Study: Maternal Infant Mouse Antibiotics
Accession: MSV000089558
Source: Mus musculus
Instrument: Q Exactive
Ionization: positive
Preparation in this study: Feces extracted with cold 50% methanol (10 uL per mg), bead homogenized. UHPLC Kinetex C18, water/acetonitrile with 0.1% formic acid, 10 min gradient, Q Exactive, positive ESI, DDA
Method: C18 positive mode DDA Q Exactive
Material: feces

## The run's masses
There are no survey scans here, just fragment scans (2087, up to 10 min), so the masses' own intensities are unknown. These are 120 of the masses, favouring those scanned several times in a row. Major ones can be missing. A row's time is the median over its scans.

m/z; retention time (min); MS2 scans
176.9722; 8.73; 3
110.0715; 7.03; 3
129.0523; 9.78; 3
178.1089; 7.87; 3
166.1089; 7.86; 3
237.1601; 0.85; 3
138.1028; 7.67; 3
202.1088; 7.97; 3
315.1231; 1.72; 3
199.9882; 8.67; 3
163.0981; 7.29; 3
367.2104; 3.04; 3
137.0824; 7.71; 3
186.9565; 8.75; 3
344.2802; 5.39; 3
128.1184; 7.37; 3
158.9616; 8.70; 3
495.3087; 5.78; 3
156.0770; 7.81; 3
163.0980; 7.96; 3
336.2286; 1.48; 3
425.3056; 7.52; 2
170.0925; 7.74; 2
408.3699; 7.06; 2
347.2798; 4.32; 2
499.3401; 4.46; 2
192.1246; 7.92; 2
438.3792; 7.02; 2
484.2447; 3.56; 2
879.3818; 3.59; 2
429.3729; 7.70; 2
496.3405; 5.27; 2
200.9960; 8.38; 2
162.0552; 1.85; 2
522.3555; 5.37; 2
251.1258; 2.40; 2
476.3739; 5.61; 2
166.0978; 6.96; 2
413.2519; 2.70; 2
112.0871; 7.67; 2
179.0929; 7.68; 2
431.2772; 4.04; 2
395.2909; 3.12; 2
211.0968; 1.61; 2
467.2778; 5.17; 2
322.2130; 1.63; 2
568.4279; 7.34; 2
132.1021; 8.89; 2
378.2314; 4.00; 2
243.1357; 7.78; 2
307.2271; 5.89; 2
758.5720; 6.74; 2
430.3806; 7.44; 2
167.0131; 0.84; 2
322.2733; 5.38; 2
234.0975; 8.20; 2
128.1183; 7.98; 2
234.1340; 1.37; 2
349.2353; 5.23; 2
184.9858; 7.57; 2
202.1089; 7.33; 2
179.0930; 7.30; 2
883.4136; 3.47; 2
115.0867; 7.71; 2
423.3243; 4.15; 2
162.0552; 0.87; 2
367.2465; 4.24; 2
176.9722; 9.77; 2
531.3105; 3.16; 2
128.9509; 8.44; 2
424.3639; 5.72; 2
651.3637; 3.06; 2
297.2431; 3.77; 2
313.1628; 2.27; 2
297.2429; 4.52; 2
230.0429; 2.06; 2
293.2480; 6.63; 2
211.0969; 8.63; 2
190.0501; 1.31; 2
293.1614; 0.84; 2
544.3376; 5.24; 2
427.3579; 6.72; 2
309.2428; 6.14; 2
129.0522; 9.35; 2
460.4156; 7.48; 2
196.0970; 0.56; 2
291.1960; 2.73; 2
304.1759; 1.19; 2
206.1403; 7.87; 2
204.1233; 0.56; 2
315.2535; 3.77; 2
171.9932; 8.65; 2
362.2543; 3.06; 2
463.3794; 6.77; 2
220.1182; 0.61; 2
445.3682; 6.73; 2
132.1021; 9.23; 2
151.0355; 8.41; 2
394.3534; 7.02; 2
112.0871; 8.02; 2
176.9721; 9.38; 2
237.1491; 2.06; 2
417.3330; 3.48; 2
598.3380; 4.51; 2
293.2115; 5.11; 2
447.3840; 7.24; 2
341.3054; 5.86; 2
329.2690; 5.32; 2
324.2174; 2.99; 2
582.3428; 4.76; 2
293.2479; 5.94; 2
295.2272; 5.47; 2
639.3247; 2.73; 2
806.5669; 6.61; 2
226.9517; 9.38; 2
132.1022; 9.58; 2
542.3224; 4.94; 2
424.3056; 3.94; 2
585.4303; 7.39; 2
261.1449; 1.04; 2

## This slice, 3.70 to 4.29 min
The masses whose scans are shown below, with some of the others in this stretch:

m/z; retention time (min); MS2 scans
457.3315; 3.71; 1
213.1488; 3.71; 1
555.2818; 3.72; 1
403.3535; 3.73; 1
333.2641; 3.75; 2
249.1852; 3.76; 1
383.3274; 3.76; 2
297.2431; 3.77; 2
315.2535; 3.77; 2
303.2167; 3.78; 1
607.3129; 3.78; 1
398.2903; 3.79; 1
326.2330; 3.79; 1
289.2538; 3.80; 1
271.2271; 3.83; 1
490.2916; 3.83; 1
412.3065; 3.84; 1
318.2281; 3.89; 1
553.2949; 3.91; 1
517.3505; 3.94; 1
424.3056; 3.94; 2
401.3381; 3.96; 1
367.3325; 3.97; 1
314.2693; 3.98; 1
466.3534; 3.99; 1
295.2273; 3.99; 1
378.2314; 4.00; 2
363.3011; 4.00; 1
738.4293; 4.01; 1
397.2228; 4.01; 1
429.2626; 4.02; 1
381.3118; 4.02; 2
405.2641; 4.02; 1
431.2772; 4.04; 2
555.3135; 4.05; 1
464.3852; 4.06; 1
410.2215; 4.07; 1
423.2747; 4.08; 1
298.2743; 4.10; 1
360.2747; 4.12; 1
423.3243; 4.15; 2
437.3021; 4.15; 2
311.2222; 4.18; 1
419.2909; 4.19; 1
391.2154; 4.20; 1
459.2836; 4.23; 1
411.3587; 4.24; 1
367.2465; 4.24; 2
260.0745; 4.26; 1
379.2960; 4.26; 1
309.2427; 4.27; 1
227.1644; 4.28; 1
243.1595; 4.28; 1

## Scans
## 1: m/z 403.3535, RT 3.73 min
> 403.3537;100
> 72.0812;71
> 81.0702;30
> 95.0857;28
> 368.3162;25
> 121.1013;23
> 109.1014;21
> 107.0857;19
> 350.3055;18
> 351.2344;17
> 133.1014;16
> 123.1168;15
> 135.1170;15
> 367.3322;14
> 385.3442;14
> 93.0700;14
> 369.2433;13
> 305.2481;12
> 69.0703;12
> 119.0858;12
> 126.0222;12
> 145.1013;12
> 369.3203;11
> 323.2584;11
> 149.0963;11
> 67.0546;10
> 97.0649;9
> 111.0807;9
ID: Assigned product ions: 368.3162 C22H42NO3+, 109.1014 C8H13+, 107.0857 C8H11+, 95.0857 C7H11+, 81.0702 C6H9+, 72.0812 C4H10N+. The ion is C22H47N2O4+.

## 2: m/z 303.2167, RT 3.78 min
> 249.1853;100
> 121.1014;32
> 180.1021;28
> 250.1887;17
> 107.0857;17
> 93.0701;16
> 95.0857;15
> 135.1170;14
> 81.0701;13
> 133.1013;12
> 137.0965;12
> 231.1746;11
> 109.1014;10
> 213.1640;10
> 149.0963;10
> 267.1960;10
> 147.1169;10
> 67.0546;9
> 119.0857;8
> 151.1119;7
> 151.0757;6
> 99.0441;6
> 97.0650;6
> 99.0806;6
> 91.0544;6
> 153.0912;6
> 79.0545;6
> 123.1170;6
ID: Ion C16H31O5+, likely [M+H]+ of C16H30O5; structure open. Class: Fatty Acyls.

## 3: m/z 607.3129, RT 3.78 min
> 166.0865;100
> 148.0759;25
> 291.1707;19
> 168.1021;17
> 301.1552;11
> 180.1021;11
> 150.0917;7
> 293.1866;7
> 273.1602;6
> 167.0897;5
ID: Assigned product ions: 291.1707 C16H23N2O3+, 168.1021 C9H14NO2+, 166.0865 C9H12NO2+, 148.0759 C9H10NO+. The ion is C33H43N4O7+.

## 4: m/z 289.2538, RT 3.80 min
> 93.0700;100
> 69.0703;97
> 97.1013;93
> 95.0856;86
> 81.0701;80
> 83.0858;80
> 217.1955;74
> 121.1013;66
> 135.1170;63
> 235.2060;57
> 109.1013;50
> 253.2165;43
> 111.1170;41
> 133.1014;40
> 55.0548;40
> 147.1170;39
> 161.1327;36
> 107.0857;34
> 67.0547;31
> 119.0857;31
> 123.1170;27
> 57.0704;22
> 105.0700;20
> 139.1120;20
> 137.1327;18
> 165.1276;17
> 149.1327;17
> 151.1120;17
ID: Assigned ions: 97.1013 C7H13+, 95.0856 C7H11+, 93.0700 C7H9+, 83.0858 C6H11+, 81.0701 C6H9+, 69.0703 C5H9+. The ion is C20H33O+.

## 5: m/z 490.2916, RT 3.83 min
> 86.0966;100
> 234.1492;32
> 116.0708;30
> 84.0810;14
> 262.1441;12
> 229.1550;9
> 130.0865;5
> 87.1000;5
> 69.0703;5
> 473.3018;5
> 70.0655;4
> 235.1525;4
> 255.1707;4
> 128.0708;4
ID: Fragment formulas: 234.1492 C14H20NO2+, 116.0708 C5H10NO2+, 86.0966 C5H12N+. Ion C26H40N3O6+, likely [M+H]+ of C26H39N3O6; structure open. Class: Carboxylic acids and derivatives.

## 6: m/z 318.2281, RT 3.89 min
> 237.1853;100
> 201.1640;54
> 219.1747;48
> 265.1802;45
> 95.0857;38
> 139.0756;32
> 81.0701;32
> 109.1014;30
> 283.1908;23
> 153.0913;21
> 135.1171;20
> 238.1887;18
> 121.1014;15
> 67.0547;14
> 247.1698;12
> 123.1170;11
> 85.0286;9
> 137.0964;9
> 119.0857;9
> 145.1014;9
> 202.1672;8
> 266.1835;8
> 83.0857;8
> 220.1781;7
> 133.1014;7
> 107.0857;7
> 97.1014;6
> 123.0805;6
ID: Assigned product ions: 237.1853 C15H25O2+, 201.1640 C15H21+. Ion C16H32NO5+, likely [M+NH4]+ of C16H28O5; structure open.

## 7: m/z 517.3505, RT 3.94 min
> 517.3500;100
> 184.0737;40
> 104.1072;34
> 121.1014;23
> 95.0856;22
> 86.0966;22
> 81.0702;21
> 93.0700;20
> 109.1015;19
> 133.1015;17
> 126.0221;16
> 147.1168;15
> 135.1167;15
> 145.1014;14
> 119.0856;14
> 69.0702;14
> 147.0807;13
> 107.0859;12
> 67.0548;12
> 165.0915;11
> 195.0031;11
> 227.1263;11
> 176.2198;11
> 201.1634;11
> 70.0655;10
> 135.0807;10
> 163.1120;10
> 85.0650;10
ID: By mass alone: 104.1072 C5H14NO+, 95.0856 C7H11+, 93.0700 C7H9+, 86.0966 C5H12N+, 81.0702 C6H9+.

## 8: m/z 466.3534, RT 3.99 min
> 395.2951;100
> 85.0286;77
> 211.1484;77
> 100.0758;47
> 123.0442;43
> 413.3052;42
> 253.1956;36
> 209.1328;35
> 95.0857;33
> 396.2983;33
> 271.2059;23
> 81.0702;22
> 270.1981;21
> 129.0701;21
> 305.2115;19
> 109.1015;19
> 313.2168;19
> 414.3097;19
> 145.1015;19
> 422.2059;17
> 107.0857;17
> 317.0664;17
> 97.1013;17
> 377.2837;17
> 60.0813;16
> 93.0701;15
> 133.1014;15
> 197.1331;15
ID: Peaks explained: 395.2951 C27H39O2+, 85.0286 C4H5O2+. CAR 20:3;O, C27H47NO5, [M+H]+; acylcarnitine by its class-specific fragments. Only the carbons, unsaturation and extra oxygens of the chain are known.

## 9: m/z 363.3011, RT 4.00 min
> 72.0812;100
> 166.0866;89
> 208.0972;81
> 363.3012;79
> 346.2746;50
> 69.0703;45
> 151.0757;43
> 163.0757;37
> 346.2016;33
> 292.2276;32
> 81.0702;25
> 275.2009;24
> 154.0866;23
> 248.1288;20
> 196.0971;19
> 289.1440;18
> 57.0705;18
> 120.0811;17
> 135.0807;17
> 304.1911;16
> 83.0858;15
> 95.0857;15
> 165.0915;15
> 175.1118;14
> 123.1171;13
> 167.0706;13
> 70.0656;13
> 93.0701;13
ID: Neutral losses: NH3 to 346.2746. Peaks explained: 346.2746 C22H36NO2+, 166.0866 C9H12NO2+, 72.0812 C4H10N+. Ion formula probably C22H39N2O2+.

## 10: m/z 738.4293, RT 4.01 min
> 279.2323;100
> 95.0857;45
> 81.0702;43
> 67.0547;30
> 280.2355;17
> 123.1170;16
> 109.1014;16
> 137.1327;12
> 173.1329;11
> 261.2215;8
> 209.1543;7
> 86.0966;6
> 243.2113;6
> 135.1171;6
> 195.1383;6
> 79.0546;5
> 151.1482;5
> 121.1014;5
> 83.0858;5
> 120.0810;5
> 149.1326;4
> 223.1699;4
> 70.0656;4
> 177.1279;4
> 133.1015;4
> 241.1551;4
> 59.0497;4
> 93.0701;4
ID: Ion formula probably C36H68NO10S2+. This ion alone may not settle the call.

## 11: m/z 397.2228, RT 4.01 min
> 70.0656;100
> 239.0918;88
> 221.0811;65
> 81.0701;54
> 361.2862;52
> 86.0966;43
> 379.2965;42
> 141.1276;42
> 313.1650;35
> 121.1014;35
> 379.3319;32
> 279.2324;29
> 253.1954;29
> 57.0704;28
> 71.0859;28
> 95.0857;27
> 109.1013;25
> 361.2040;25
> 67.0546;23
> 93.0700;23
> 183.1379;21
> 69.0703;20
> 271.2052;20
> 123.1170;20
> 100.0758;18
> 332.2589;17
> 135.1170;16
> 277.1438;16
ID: By mass alone: 141.1276 C9H17O+, 86.0966 C5H12N+, 81.0701 C6H9+, 70.0656 C4H8N+, 57.0704 C4H9+.

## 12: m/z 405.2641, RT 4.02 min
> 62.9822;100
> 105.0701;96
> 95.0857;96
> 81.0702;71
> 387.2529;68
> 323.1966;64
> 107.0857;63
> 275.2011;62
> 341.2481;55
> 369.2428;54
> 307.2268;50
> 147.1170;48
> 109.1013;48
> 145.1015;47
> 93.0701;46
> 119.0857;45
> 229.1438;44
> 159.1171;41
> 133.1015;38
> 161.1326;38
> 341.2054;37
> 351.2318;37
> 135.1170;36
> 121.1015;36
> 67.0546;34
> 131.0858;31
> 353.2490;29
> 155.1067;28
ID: Neutral losses: H2O to 387.2529, 2 H2O to 369.2428, 3 H2O to 351.2318, CH2O2 + H2O to 341.2481. Assigned ions: 105.0701 C8H9+, 95.0857 C7H11+, 81.0702 C6H9+. The ion is C24H37O5+.

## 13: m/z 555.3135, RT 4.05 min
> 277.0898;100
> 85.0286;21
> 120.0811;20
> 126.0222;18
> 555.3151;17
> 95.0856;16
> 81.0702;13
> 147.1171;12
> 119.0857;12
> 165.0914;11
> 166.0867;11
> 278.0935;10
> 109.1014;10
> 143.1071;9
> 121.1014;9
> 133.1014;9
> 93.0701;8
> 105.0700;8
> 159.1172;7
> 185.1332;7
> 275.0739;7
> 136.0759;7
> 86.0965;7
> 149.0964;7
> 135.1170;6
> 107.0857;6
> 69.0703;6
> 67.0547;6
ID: By mass alone: 147.1171 C11H15+, 120.0811 C8H10N+, 95.0856 C7H11+, 85.0286 C4H5O2+, 81.0702 C6H9+.

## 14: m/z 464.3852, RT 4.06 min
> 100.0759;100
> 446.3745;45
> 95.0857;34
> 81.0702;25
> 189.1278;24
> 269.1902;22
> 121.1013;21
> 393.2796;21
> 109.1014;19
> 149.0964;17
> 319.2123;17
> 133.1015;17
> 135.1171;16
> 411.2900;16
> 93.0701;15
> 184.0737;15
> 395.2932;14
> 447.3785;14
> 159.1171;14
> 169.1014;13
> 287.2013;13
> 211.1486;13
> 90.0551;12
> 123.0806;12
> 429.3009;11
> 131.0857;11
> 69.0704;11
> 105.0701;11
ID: Assigned ions: 446.3745 C27H48N3O2+, 100.0759 C5H10NO+, 95.0857 C7H11+. C27H50N3O3+ fits the precursor's mass; [M+H]+ of C27H49N3O3. Structure not assigned.

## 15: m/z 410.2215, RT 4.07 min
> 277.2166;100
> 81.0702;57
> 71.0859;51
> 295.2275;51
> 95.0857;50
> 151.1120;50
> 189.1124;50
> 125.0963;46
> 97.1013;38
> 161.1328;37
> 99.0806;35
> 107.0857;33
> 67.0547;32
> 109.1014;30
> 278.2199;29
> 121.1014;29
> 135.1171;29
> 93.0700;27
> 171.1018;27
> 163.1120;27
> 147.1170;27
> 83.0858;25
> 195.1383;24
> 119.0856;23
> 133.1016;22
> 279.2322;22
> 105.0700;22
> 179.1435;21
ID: By mass alone: 151.1120 C10H15O+, 125.0963 C8H13O+, 95.0857 C7H11+, 81.0702 C6H9+, 71.0859 C5H11+.

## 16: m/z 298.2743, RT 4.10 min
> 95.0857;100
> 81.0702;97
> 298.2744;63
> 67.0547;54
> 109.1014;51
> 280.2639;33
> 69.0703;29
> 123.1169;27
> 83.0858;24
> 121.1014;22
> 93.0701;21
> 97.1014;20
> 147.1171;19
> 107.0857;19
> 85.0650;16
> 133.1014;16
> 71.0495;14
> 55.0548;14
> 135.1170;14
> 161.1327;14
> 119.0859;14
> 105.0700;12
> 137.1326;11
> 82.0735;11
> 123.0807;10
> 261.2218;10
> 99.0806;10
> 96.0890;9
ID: Fragments: 280.2639 C18H34NO+, 109.1014 C8H13+, 95.0857 C7H11+, 81.0702 C6H9+, 69.0703 C5H9+, 67.0547 C5H7+. The ion is C18H36NO2+.

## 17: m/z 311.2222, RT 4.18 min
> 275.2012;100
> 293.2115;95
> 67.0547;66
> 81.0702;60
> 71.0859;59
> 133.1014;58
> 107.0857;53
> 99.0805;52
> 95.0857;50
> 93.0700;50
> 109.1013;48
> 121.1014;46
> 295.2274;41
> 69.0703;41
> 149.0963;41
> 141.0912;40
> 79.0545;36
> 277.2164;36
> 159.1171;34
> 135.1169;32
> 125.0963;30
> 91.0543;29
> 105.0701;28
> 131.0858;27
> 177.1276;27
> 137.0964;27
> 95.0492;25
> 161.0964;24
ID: Assigned product ions: 293.2115 C18H29O3+, 275.2012 C18H27O2+, 81.0702 C6H9+, 67.0547 C5H7+. The ion is C18H31O4+.

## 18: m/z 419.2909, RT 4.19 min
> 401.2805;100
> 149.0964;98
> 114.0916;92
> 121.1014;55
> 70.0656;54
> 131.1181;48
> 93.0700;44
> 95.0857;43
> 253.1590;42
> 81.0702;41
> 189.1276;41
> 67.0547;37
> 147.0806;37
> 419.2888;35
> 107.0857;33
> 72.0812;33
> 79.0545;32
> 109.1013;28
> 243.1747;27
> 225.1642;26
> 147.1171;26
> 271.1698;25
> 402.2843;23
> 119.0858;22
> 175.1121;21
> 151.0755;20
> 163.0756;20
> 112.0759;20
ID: Assigned ions: 401.2805 C24H37N2O3+, 149.0964 C10H13O+, 114.0916 C6H12NO+, 70.0656 C4H8N+. The ion is C24H39N2O4+.

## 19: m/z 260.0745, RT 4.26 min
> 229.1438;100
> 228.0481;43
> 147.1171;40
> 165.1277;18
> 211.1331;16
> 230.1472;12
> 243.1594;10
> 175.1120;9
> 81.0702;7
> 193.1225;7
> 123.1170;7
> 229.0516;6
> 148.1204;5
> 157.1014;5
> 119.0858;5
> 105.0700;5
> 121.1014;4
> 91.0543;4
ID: Neutral losses: CH4O to 228.0481. Ion formula probably C14H14NO2S+. The call may need more than this one scan. Much of the strong signal is not assigned to this ion.

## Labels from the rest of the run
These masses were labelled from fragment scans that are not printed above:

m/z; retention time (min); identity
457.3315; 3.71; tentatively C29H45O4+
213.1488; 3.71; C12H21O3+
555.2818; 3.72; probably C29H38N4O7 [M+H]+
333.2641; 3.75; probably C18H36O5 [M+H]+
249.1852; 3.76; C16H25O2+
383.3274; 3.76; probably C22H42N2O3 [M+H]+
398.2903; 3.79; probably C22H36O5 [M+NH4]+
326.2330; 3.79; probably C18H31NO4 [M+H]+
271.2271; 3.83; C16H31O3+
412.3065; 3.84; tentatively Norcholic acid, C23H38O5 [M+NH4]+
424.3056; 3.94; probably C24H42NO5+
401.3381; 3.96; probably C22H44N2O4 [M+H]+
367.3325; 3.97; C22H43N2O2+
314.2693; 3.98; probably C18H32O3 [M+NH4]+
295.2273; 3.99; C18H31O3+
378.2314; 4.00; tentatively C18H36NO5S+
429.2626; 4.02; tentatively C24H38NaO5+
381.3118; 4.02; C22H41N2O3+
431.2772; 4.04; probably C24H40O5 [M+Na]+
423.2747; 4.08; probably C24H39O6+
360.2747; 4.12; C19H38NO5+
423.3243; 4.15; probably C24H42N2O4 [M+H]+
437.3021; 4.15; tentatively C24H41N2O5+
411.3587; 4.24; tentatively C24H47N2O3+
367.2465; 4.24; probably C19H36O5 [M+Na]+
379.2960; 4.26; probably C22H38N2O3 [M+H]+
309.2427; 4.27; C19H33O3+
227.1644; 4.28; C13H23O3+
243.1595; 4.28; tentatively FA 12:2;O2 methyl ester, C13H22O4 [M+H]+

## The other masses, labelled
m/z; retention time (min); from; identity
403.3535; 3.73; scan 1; C22H47N2O4+
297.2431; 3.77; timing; probably [M+H-2H2O]+ of the molecule that gives 333.2641 (C18H36O5)
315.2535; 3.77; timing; probably [M+H-H2O]+ of the molecule that gives 333.2641 (C18H36O5)
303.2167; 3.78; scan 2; probably C16H30O5 [M+H]+
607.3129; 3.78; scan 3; C33H43N4O7+
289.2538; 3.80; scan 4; C20H33O+
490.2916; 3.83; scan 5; probably C26H39N3O6 [M+H]+
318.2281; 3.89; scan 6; probably C16H28O5 [M+NH4]+
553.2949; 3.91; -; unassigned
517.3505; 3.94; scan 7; unassigned
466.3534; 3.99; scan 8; CAR 20:3;O, C27H47NO5 [M+H]+
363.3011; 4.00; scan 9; tentatively C22H39N2O2+
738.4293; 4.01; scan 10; tentatively C36H68NO10S2+
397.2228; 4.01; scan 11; unassigned
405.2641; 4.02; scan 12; C24H37O5+
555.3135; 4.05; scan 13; unassigned
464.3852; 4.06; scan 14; probably C27H49N3O3 [M+H]+
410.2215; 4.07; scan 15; unassigned
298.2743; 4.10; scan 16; C18H36NO2+
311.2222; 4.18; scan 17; C18H31O4+
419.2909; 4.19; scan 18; C24H39N2O4+
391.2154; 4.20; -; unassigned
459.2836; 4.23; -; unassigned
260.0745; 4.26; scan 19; tentatively C14H14NO2S+ (the spectrum may be mixed)

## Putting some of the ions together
- At 3.75 min, 3 masses probably come from one molecule, C18H36O5: 333.2641 [M+H]+, 315.2535 [M+H-H2O]+ and 297.2431 [M+H-2H2O]+.